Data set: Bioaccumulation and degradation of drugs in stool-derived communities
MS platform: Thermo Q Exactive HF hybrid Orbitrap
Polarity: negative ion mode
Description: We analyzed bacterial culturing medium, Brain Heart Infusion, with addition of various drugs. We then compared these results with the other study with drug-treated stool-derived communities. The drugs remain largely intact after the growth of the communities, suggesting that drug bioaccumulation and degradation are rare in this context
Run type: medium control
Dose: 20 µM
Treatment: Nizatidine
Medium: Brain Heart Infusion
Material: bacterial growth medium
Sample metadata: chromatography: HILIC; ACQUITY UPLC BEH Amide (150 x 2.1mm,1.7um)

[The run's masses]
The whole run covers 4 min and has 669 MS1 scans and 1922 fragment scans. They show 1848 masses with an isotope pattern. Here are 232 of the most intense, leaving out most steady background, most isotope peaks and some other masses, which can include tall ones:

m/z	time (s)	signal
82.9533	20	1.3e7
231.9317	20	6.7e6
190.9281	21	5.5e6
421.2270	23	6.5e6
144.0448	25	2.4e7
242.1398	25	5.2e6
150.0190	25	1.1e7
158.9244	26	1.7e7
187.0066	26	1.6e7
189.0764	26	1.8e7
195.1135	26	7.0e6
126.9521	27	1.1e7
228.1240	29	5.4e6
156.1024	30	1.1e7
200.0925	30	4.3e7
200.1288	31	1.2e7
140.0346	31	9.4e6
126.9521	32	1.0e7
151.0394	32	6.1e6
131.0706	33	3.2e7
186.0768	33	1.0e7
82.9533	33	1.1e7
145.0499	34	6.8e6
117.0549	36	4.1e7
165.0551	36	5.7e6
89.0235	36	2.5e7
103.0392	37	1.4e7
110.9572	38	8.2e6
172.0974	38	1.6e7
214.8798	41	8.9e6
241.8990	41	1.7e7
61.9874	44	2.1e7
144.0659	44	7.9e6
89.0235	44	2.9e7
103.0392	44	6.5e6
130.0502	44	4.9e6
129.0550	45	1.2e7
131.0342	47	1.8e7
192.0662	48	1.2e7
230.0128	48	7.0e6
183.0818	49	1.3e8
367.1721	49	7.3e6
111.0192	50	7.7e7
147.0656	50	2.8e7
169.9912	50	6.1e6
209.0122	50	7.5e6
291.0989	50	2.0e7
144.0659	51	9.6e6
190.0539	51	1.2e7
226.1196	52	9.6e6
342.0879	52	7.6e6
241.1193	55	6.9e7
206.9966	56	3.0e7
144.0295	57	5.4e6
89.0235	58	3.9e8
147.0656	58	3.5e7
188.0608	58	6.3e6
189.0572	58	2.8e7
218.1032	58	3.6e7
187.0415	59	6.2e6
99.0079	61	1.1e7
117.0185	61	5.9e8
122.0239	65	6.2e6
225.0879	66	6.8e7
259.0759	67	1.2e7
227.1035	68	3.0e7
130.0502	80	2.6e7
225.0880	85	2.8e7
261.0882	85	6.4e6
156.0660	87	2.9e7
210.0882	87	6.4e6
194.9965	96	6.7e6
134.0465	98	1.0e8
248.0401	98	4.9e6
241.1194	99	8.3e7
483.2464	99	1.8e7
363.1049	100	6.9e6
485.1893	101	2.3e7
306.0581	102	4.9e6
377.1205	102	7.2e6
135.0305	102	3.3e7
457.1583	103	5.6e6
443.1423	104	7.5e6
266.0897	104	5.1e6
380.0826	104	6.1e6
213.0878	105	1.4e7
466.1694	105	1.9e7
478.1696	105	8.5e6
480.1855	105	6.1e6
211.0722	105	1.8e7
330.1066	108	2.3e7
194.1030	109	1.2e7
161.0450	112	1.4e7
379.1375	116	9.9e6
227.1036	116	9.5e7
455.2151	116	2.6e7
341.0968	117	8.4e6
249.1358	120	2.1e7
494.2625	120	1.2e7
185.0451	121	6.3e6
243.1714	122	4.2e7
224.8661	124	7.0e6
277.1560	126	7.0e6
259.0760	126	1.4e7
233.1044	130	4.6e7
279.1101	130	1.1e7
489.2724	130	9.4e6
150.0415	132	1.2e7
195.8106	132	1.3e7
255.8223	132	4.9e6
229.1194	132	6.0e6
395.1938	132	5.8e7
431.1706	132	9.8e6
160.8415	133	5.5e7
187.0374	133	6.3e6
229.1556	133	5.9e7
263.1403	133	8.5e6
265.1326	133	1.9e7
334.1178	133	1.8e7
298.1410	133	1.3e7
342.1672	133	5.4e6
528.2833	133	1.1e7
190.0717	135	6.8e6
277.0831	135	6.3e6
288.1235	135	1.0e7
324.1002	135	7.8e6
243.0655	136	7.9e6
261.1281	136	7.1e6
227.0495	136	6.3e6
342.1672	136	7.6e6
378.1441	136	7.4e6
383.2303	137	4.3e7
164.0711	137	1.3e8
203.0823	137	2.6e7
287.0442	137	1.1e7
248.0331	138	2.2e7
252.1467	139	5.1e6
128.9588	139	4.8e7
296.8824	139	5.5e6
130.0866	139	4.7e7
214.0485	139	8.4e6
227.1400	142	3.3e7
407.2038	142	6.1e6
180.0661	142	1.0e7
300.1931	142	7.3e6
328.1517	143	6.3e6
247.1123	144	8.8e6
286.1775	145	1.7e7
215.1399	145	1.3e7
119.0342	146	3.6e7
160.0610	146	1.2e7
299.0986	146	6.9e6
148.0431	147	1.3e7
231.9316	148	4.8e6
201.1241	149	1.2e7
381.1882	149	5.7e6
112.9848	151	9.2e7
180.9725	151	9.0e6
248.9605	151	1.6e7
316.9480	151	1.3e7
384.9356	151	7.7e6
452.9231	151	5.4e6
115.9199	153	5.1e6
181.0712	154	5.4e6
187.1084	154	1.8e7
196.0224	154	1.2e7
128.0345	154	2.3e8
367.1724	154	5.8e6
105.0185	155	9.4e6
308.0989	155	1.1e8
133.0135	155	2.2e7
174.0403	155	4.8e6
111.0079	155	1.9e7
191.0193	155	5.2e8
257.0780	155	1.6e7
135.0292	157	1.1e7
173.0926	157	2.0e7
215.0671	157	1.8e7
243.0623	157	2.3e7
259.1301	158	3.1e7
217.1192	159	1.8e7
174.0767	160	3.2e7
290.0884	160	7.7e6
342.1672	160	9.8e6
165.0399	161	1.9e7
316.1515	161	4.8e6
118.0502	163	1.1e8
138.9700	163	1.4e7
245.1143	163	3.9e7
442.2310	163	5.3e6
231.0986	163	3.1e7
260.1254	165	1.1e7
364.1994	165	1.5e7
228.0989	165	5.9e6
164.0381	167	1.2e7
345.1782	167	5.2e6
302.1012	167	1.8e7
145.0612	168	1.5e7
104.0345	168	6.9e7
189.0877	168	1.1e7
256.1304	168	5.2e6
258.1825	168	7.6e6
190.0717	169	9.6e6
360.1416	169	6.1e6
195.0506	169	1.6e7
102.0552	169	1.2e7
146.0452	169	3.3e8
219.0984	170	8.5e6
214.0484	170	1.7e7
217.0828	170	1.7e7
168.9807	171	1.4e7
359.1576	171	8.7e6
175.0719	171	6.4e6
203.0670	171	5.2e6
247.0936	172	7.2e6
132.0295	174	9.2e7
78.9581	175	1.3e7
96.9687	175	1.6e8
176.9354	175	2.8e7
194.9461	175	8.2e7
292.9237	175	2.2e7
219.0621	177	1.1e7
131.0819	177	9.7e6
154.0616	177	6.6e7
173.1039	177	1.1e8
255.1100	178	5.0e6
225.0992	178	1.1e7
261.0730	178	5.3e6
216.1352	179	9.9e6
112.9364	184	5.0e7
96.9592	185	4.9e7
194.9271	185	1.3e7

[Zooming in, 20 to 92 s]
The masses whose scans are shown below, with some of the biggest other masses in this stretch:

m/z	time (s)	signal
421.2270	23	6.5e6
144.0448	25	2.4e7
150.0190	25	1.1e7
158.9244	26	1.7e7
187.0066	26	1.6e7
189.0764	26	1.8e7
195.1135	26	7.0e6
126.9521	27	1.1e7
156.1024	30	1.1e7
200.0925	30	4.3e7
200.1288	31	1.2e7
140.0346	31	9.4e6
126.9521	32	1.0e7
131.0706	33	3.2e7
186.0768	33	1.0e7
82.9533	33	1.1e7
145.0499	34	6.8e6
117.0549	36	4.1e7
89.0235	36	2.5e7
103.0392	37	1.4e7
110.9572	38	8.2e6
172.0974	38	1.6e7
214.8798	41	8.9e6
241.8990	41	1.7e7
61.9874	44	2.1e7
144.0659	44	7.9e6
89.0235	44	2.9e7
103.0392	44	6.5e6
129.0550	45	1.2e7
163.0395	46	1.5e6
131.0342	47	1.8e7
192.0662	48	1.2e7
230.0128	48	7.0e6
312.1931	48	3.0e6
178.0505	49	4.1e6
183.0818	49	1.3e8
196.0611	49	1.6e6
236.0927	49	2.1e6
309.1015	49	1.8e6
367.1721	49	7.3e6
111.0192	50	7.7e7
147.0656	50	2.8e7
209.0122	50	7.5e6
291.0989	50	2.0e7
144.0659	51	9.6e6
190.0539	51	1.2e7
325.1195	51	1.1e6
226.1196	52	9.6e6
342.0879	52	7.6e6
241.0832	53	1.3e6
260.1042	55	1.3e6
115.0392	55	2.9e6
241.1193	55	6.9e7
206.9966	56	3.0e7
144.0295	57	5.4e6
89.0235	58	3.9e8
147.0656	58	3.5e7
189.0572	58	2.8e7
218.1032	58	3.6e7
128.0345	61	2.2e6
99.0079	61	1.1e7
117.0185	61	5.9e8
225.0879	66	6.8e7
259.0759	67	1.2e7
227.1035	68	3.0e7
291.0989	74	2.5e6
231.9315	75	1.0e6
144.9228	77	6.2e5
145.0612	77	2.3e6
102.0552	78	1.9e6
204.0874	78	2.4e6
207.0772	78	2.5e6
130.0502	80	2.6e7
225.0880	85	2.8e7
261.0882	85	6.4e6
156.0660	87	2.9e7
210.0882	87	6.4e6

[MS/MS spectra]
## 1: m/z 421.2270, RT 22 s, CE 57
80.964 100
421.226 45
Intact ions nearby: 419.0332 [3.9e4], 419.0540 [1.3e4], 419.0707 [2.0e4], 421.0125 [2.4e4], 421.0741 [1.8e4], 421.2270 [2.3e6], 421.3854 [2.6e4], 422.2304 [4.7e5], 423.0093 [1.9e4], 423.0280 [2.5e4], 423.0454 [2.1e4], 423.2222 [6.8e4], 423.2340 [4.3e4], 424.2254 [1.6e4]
[M-H]- of C20H38O7S; a weak lead is Docusate, CCCCC(CC)COC(=O)CC(C(=O)OCC(CC)CCCC)S(=O)(=O)O or something close to it. Confidence 0.52. Likely class: Fatty Acyls.
Chance of each structure for C20H38O7S [M-H]-:
  Docusate, CCCCC(CC)COC(=O)CC(C(=O)OCC(CC)CCCC)S(=O)(=O)O (0.48)
  1,4-dioctoxy-1,4-dioxobutane-2-sulfonic acid, CCCCCCCCOC(=O)CC(C(=O)OCCCCCCCC)S(=O)(=O)O (0.10)
  not listed (0.42)
Peaks:
  80.964: HO3S-
  421.226: C20H37O7S- (precursor)

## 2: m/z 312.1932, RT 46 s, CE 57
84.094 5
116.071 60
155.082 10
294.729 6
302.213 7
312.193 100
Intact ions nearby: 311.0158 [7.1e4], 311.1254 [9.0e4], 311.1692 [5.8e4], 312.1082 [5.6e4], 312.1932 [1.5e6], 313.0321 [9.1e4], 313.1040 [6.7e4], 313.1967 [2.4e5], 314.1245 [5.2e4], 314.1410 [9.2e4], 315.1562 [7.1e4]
Ion formula probably C15H26N3O4-. A better scan would help confirm this. Confidence 0.79.
Chance of each structure for C15H27N3O4 [M-H]-:
  CC(C)C(NC(=O)CCCCCC1NC(=O)NC1C)C(=O)O (in silico) (0.05)
  Pro-Val-Val, CC(C)C(NC(=O)C(NC(=O)C1CCCN1)C(C)C)C(=O)O (0.05)
  Val-Pro-Val, CC(C)C(N)C(=O)N1CCCC1C(=O)NC(C(=O)O)C(C)C (0.04)
  not listed (0.86)
Peaks:
  116.071: C5H10NO2- (loss of C10H16N2O2)
  155.082: C7H11N2O2- (loss of C8H15NO2)
  312.193: C15H26N3O4- (precursor)

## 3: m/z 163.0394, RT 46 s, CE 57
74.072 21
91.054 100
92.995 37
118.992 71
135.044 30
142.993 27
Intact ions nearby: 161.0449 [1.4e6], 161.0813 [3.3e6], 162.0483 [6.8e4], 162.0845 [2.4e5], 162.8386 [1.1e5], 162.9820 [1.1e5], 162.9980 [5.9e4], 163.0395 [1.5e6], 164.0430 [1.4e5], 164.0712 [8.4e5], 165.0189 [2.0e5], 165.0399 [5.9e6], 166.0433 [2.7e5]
C9H7O3-; most likely C9H8O3 as [M-H]-. No structure assigned.

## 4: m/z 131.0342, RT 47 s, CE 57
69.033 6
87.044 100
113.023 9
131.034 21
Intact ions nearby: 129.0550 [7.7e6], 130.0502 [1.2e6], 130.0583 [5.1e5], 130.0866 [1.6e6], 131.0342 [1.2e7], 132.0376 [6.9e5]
[M-H]- of C5H8O4; best candidate, uncertain: Glutaric acid, O=C(O)CCCC(=O)O. Confidence 0.65.
Chance of each structure for C5H8O4 [M-H]-:
  Glutaric acid, O=C(O)CCCC(=O)O (0.65)
  Methylsuccinic acid, CC(CC(=O)O)C(=O)O (0.04)
  2-hydroxy-2-methyl-3-oxobutanoic acid, CC(=O)C(C)(O)C(=O)O (0.03)
  not listed (0.28)
Peaks:
  69.033: C4H5O- (loss of CH2O3)
  87.044: C4H7O2- (loss of CO2)
  113.023: C5H5O3- (loss of H2O)
  131.034: C5H7O4- (precursor)

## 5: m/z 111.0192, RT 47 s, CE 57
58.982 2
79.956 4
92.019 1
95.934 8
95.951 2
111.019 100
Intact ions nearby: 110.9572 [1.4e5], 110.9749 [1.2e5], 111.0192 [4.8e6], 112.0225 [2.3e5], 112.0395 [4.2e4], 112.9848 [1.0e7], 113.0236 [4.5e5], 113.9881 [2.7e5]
Ion formula probably C4H3N2O2-.

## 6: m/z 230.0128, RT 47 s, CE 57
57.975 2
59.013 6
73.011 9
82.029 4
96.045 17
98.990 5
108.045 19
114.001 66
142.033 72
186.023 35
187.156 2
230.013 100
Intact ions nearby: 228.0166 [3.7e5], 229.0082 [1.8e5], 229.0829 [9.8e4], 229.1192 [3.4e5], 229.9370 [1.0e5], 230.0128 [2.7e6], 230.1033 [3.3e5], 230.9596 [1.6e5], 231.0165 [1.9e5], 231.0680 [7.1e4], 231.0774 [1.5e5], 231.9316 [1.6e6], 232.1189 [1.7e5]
[M-H]- of C8H9NO5S; best candidate, uncertain: O=C(O)C1CSC2(C(=O)O)CCC(=O)N12. Confidence 0.54. Likely class: Carboxylic acids and derivatives.
Chance of each structure for C8H9NO5S [M-H]-:
  O=C(O)C1CSC2(C(=O)O)CCC(=O)N12 (0.54)
  not listed (0.46)
Peaks:
  59.013: C2H3O2- (loss of C6H5NO3S)
  73.011: C3H5S- (loss of C5H3NO5)
  82.029: C4H4NO- (loss of C4H4O4S)
  96.045: C5H6NO- (loss of C3H2O4S)
  98.990: C4H3OS- (loss of C4H5NO4)
  108.045: C6H6NO- (loss of C2H2O4S)
  114.001: C4H4NOS- (loss of C4H4O4)
  142.033: C6H8NOS- (loss of C2O4)
  186.023: C7H8NO3S- (loss of CO2)
  230.013: C8H8NO5S- (precursor)

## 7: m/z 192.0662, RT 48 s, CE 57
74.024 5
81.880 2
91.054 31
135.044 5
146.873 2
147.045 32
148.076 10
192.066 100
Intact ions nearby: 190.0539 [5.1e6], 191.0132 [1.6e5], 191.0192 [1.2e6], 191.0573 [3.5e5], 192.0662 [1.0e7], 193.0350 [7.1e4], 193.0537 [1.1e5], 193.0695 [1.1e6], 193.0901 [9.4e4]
[M-H]- of C10H11NO3, probably N-Formyl-phenylalanine, O=CNC(Cc1ccccc1)C(=O)O. Confidence 0.79. Likely class: Carboxylic acids and derivatives.
Chance of each structure for C10H11NO3 [M-H]-:
  N-Formyl-phenylalanine, O=CNC(Cc1ccccc1)C(=O)O (0.79)
  not listed (0.21)
Peaks:
  74.024: C2H4NO2- glycinate
  91.054: C7H7- (piece *Cc1ccccc1)
  135.044: C8H7O2- (loss of C2H3NO)
  147.045: C9H7O2- (loss of CH3NO)
  148.076: C9H10NO- (loss of CO2)
  192.066: C10H10NO3- (precursor)

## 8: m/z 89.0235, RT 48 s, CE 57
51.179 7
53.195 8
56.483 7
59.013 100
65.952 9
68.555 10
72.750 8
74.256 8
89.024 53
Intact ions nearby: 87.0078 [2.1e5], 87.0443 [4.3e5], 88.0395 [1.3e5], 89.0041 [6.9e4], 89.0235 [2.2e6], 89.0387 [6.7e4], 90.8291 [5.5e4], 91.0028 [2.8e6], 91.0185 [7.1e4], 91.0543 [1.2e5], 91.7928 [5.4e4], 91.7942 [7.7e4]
Ion formula probably C3H5O3-. Possibly formed in the source. Confidence 0.86.
Peaks:
  59.013: C2H3O2- (loss of CH2O)
  89.024: C3H5O3- (precursor)

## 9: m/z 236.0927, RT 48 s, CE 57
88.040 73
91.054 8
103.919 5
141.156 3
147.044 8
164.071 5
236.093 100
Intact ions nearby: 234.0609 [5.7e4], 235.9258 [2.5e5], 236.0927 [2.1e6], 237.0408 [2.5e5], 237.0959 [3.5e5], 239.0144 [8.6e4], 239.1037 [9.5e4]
Likely N-lactoyl-phenylalanine, CC(O)C(=O)NC(Cc1ccccc1)C(=O)O or a close isomer (C12H15NO4, [M-H]-). Confidence 0.73.
Chance of each structure for C12H15NO4 [M-H]-:
  N-lactoyl-phenylalanine, CC(O)C(=O)NC(Cc1ccccc1)C(=O)O (0.48)
  1-carboxyethylphenylalanine, CC(NC(Cc1ccccc1)C(=O)O)C(=O)O (0.11)
  2-[(2-methoxyacetyl)amino]-3-phenylpropanoic acid, COCC(=O)NC(Cc1ccccc1)C(=O)O (0.03)
  not listed (0.38)
Peaks:
  88.040: C3H6NO2- (loss of C9H8O2)
  91.054: C7H7- (loss of C5H7NO4)
  147.044: C9H7O2- (loss of C3H7NO2)
  164.071: C9H10NO2- (loss of C3H4O2)
  236.093: C12H14NO4- (precursor)

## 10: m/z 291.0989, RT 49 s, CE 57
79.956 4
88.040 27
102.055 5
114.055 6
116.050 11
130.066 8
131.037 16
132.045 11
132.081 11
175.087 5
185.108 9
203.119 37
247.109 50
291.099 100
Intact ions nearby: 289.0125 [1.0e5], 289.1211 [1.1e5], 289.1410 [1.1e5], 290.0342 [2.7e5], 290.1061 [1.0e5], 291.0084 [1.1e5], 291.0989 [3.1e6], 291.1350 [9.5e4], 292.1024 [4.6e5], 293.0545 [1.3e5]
Ion formula probably C14H15N2O5-. Confidence 0.56.
Peaks:
  88.040: C3H6NO2-
  102.055: C4H8NO2- (loss of C10H7NO3)
  114.055: C5H8NO2- (loss of C9H7NO3)
  116.050: C8H6N- (loss of C6H9NO5)
  130.066: C9H8N- (loss of C5H7NO5)
  132.045: C8H6NO- (loss of C6H9NO4)
  132.081: C9H10N- (loss of C5H5NO5)
  175.087: C10H11N2O- (loss of C4H4O4)
  185.108: C12H13N2- (loss of C2H2O5)
  203.119: C12H15N2O- (loss of C2O4)
  247.109: C13H15N2O3- (loss of CO2)
  291.099: C14H15N2O5- (precursor)

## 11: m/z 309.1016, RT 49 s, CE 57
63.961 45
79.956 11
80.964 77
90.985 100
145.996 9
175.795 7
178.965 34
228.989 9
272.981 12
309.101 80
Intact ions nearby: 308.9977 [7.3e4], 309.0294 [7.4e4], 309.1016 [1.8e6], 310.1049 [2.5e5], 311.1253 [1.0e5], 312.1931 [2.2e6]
C12H21O7S-; most likely C12H22O7S as [M-H]-. No structure assigned. Confidence 0.98. Likely class: Fatty Acyls.
Chance of each structure for C12H22O7S [M-H]-:
  4-(2-ethylhexoxy)-4-oxo-2-sulfobutanoic acid, CCCCC(CC)COC(=O)CC(C(=O)O)S(=O)(=O)O (0.16)
  4-(2-ethylhexoxy)-4-oxo-3-sulfobutanoic acid, CCCCC(CC)COC(=O)C(CC(=O)O)S(=O)(=O)O (0.12)
  4-octoxy-4-oxo-3-sulfobutanoic acid, CCCCCCCCOC(=O)C(CC(=O)O)S(=O)(=O)O (0.08)
  4-octan-2-yloxy-4-oxo-3-sulfobutanoic acid, CCCCCCC(C)OC(=O)C(CC(=O)O)S(=O)(=O)O (0.05)
  not listed (0.59)
Peaks:
  80.964: HO3S-
  90.985: C2H3O2S-
  178.965: C4H3O6S- (loss of C8H18O)
  309.101: C12H21O7S- (precursor)

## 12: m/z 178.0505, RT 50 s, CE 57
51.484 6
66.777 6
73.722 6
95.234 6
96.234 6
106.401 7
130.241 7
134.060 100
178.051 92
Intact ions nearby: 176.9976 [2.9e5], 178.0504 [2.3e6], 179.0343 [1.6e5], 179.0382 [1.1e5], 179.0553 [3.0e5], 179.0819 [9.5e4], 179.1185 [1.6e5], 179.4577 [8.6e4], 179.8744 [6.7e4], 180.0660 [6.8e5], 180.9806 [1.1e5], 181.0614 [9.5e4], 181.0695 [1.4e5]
C9H8NO3-; most likely C9H9NO3 as [M-H]-. No structure assigned. A better scan would help confirm this. Confidence 0.91.
Chance of each structure for C9H9NO3 [M-H]-:
  4-Acetamidobenzoic acid, CC(=O)Nc1ccc(C(=O)O)cc1 (0.32)
  Hippuric acid, O=C(O)CNC(=O)c1ccccc1 (0.05)
  not listed (0.63)
Peaks:
  134.060: C8H8NO- (loss of CO2)
  178.051: C9H8NO3- (precursor)

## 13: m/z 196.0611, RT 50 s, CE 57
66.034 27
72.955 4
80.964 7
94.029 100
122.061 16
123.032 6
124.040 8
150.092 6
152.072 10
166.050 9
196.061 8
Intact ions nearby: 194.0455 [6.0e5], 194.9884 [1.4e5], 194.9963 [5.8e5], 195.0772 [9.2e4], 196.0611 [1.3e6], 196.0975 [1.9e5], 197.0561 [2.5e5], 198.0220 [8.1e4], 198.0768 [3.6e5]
C7H11NNaO4-; most likely C7H13NO4 as [M+Na-2H]-. No structure assigned. Another ion of the same compound would help confirm this. Confidence 0.80.
Peaks:
  66.034: C4H4N- (loss of C3H7NaO4)
  94.029: C5H4NO-
  122.061: C7H8NO-
  124.040: C6H6NO2-

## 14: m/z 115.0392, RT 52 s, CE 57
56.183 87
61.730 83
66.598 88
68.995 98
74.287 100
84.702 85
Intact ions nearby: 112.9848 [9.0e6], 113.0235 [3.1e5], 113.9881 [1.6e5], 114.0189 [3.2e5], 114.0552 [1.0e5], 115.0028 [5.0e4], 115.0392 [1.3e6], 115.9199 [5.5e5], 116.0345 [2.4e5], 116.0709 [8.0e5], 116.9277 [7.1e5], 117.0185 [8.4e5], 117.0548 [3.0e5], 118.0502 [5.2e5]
The ion is C5H7O3-. A better scan would help confirm this. Some main peaks are unassigned, so the spectrum may be mixed.

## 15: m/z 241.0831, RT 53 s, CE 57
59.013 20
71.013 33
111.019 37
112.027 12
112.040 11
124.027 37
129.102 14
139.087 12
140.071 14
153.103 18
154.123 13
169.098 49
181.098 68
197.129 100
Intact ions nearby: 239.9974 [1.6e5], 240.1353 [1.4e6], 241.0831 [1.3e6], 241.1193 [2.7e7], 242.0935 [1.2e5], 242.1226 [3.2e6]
Ion formula probably C8H18O6P-. Another ion of the same compound would help confirm this. The spectrum may be mixed.

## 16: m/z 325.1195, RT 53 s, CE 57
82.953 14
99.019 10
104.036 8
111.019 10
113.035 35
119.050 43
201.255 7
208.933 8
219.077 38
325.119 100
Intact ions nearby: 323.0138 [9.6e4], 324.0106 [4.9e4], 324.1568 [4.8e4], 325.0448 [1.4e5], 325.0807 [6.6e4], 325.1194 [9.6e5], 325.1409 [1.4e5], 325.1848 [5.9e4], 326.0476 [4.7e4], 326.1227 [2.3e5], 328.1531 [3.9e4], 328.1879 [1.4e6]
Likely O=C1NC(Cc2ccc(O)cc2)C(=O)NC1Cc1ccc(O)cc1 or a close isomer (C18H18N2O4, [M-H]-). Confidence 0.81. Likely class: Carboxylic acids and derivatives.
Peaks:
  99.019: C3H3N2O2-
  104.036: C3H6NO3-
  111.019: C4H3N2O2-
  113.035: C4H5N2O2-
  119.050: C8H7O-
  219.077: C11H11N2O3- (loss of C7H6O)
  325.119: C18H17N2O4- (precursor)

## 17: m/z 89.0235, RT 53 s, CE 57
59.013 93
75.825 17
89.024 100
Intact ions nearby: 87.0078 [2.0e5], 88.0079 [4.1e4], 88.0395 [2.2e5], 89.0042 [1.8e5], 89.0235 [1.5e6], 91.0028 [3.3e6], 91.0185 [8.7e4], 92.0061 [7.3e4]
C3H5O3-; most likely C3H6O3 as [M-H]-. No structure assigned. A better scan would help confirm this. Confidence 0.74.
Chance of each structure for C3H6O3 [M-H]-:
  3-hydroxypropionic acid, O=C(O)CCO (0.05)
  Methoxyacetic acid, COCC(=O)O (0.03)
  3-(hydroxymethyl)oxiran-2-ol, OCC1OC1O (0.03)
  not listed (0.89)
Peaks:
  59.013: C2H3O2- (loss of CH2O)
  89.024: C3H5O3- (precursor)

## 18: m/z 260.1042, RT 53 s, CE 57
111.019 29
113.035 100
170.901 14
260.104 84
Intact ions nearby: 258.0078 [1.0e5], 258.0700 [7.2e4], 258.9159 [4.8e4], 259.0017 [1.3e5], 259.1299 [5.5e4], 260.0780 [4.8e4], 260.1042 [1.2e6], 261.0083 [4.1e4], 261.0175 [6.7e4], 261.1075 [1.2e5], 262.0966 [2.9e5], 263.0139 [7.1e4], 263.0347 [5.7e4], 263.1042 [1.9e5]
C13H14N3O3-; most likely C13H15N3O3 as [M-H]-. No structure assigned. Confidence 0.79.
Peaks:
  111.019: C4H3N2O2- (loss of C9H11NO)
  113.035: C4H5N2O2- (loss of C9H9NO)
  260.104: C13H14N3O3- (precursor)

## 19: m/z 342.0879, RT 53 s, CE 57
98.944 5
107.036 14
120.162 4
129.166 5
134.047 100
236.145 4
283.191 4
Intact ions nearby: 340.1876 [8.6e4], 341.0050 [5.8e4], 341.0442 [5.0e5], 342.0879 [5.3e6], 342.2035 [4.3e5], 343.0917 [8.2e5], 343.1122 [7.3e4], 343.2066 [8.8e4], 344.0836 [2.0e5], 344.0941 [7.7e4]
[M+HCOO]- of C11H15N5O3S; best candidate, uncertain: 5'-methylthioadenosine, CSCC1OC(n2cnc3c(N)ncnc32)C(O)C1O. Confidence 0.53.
Chance of each structure for C11H15N5O3S [M+HCOO]-:
  5'-methylthioadenosine, CSCC1OC(n2cnc3c(N)ncnc32)C(O)C1O (0.53)
  not listed (0.47)

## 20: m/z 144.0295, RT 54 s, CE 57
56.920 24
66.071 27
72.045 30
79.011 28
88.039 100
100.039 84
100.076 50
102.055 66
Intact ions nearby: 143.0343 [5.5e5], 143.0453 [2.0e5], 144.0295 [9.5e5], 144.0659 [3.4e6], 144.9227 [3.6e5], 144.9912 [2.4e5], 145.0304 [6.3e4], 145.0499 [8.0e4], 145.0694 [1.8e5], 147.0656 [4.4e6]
Ion formula probably C5H6NO4-. Confidence 0.52. The spectrum may be mixed.
Chance of each structure for C5H7NO4 [M-H]-:
  2-(oxaldehydoylamino)propanoic acid, CC(NC(=O)C=O)C(=O)O (0.49)
  not listed (0.51)
Peaks:
  72.045: C3H6NO- (loss of C2O3)
  88.039: C3H6NO2- (loss of C2O2)
  100.039: C4H6NO2- (loss of CO2)

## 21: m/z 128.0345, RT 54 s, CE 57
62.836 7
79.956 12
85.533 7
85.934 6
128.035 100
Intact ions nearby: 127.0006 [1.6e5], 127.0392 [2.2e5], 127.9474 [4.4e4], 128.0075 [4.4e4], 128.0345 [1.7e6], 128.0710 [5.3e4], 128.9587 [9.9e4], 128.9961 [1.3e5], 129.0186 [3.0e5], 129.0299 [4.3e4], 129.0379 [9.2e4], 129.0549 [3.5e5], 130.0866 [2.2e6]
The ion is C5H6NO3-. A better scan would help confirm this.

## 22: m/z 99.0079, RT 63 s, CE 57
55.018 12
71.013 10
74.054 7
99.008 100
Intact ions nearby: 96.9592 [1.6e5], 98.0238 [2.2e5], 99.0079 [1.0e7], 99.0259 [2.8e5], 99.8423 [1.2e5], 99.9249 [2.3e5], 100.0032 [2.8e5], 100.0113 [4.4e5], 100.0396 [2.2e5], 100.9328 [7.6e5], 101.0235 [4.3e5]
C4H3O3-; most likely C4H4O3 as [M-H]-. No structure assigned. Confidence 0.98.
Chance of each structure for C4H4O3 [M-H]-:
  Succinic anhydride, O=C1CCC(=O)O1 (0.32)
  Vinylglyoxylate, C=CC(=O)C(=O)O (0.17)
  4-oxobut-2-enoic acid, O=CC=CC(=O)O (0.06)
  not listed (0.45)
Peaks:
  55.018: C3H3O- (loss of CO2)
  71.013: C3H3O2- (loss of CO)
  99.008: C4H3O3- (precursor)

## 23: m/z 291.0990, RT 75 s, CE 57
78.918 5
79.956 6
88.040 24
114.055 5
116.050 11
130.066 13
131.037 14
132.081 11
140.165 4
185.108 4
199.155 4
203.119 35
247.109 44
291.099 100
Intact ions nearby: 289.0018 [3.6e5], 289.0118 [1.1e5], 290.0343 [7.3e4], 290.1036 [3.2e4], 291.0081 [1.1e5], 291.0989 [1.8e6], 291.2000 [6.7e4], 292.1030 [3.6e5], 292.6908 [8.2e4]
Ion formula probably C14H15N2O5-. Confidence 0.56.
Peaks:
  88.040: C3H6NO2-
  114.055: C5H8NO2- (loss of C9H7NO3)
  116.050: C8H6N- (loss of C6H9NO5)
  130.066: C9H8N- (loss of C5H7NO5)
  132.081: C9H10N- (loss of C5H5NO5)
  185.108: C12H13N2- (loss of C2H2O5)
  203.119: C12H15N2O- (loss of C2O4)
  247.109: C13H15N2O3- (loss of CO2)
  291.099: C14H15N2O5- (precursor)

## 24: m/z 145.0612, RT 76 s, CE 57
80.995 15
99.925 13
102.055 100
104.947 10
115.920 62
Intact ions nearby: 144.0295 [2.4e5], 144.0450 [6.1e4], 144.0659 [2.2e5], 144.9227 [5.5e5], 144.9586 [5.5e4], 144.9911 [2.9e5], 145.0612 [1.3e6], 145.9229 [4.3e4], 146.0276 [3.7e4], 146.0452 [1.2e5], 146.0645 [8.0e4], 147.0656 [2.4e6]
The ion is C5H9N2O3-. A better scan would help confirm this. Some main peaks are unassigned, so the spectrum may be mixed.

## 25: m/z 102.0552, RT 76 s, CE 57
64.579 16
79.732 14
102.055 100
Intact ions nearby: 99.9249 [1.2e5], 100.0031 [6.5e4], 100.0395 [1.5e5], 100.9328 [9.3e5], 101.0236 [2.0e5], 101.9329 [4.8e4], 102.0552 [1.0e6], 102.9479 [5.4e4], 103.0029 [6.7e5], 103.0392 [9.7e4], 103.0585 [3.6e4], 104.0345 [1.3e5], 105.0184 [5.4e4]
The ion is C4H8NO2-. Possibly formed in the source.

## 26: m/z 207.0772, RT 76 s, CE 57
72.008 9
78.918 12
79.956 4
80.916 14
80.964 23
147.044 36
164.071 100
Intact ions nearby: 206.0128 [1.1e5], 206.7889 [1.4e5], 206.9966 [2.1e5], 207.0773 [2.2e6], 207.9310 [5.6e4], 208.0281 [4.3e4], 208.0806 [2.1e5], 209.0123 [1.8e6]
[M-H]- of C10H12N2O3, probably N-carbamoylphenylalanine, NC(=O)NC(Cc1ccccc1)C(=O)O. Confidence 0.77.
Chance of each structure for C10H12N2O3 [M-H]-:
  N-carbamoylphenylalanine, NC(=O)NC(Cc1ccccc1)C(=O)O (0.77)
  not listed (0.23)
Peaks:
  72.008: C2H2NO2- (loss of C8H9NO)
  147.044: C9H7O2- (piece *C(Cc1ccccc1)C(=O)O)
  164.071: C9H10NO2- (loss of HNCO)

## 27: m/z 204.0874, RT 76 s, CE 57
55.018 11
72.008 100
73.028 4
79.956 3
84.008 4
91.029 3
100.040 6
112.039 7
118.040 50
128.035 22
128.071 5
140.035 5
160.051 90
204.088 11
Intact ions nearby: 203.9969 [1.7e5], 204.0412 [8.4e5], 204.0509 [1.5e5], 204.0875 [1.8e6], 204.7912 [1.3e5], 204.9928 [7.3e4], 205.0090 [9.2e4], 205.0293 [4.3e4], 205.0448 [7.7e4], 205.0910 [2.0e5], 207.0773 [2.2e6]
The ion is C8H14NO5-.

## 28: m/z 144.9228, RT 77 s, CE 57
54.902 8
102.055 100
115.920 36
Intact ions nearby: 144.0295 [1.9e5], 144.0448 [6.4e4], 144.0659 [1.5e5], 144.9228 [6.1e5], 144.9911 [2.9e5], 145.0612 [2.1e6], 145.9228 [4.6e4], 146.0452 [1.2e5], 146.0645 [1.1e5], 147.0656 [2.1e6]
Reads as inorganic or metal-containing ion. A better scan would help confirm this. Confidence 0.78. The spectrum may be mixed.

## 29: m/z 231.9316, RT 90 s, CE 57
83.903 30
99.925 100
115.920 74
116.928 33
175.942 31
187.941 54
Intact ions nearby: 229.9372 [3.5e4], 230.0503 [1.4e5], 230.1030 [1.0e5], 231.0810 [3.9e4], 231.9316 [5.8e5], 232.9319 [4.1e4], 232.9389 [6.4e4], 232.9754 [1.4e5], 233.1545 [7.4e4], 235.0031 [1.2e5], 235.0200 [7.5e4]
Reads as inorganic or metal-containing ion. Confidence 0.80.

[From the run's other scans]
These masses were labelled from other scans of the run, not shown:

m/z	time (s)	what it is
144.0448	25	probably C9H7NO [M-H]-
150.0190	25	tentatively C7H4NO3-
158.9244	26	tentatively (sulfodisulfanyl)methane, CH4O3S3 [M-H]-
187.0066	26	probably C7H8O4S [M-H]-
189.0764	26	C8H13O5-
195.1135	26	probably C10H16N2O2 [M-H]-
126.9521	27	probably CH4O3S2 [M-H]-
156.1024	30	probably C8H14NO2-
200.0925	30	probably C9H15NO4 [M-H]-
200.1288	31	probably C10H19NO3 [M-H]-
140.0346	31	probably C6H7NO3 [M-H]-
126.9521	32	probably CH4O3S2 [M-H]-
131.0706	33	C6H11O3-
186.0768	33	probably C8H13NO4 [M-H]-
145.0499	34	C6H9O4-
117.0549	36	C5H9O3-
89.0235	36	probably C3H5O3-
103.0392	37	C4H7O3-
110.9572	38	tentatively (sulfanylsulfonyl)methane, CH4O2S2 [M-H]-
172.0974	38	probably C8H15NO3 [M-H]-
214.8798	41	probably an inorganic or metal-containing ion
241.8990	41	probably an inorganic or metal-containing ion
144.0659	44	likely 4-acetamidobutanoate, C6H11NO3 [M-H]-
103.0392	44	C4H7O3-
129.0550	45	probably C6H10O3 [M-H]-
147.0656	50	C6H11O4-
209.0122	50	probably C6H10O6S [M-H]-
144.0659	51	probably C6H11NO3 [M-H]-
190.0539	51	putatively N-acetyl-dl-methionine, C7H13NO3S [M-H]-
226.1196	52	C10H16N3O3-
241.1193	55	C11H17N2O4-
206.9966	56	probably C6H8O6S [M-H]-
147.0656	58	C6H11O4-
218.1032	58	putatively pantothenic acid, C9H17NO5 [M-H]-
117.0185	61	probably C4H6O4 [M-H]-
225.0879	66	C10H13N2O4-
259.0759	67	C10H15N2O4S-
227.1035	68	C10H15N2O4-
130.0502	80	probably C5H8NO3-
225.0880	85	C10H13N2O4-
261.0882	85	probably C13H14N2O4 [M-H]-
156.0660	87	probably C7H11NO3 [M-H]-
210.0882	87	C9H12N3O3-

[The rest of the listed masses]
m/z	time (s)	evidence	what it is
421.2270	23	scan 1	tentatively Docusate or an isomer, C20H38O7S [M-H]-, usually a lab contaminant
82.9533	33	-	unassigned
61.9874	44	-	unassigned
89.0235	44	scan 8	tentatively C3H5O3-
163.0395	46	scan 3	probably C9H8O3 [M-H]-
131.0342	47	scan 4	tentatively Glutaric acid, C5H8O4 [M-H]-
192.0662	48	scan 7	likely N-Formyl-phenylalanine, C10H11NO3 [M-H]-
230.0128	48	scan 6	tentatively O=C(O)C1CSC2(C(=O)O)CCC(=O)N12, C8H9NO5S [M-H]-
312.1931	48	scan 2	tentatively C15H26N3O4-
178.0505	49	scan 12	probably C9H9NO3 [M-H]-
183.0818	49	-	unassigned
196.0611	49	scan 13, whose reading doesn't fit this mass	unassigned
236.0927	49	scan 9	likely N-lactoyl-phenylalanine or an isomer, C12H15NO4 [M-H]-
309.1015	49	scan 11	probably C12H22O7S [M-H]-
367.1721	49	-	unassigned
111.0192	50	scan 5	tentatively C4H3N2O2-
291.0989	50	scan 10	tentatively C14H15N2O5-
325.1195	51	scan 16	likely O=C1NC(Cc2ccc(O)cc2)C(=O)NC1Cc1ccc(O)cc1 or an isomer, C18H18N2O4 [M-H]-
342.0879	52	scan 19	tentatively 5'-methylthioadenosine, C11H15N5O3S [M+HCOO]-
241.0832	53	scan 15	tentatively C8H18O6P- (the spectrum may be mixed)
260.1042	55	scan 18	probably C13H15N3O3 [M-H]-
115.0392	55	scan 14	probably C5H7O3- (the spectrum may be mixed)
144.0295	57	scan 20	tentatively C5H6NO4- (the spectrum may be mixed)
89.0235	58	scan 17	probably C3H6O3 [M-H]-
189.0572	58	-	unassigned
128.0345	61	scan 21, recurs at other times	probably C5H6NO3- (perhaps background, or a peak's tail)
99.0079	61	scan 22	probably C4H4O3 [M-H]-
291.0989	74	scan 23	tentatively C14H15N2O5-
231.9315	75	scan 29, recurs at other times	probably an inorganic or metal-containing ion (perhaps background, or a peak's tail)
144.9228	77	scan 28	probably an inorganic or metal-containing ion
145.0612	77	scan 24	probably C5H9N2O3- (the spectrum may be mixed)
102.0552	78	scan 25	probably C4H8NO2-
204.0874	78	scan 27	probably C8H14NO5-
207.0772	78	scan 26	likely N-carbamoylphenylalanine, C10H12N2O3 [M-H]-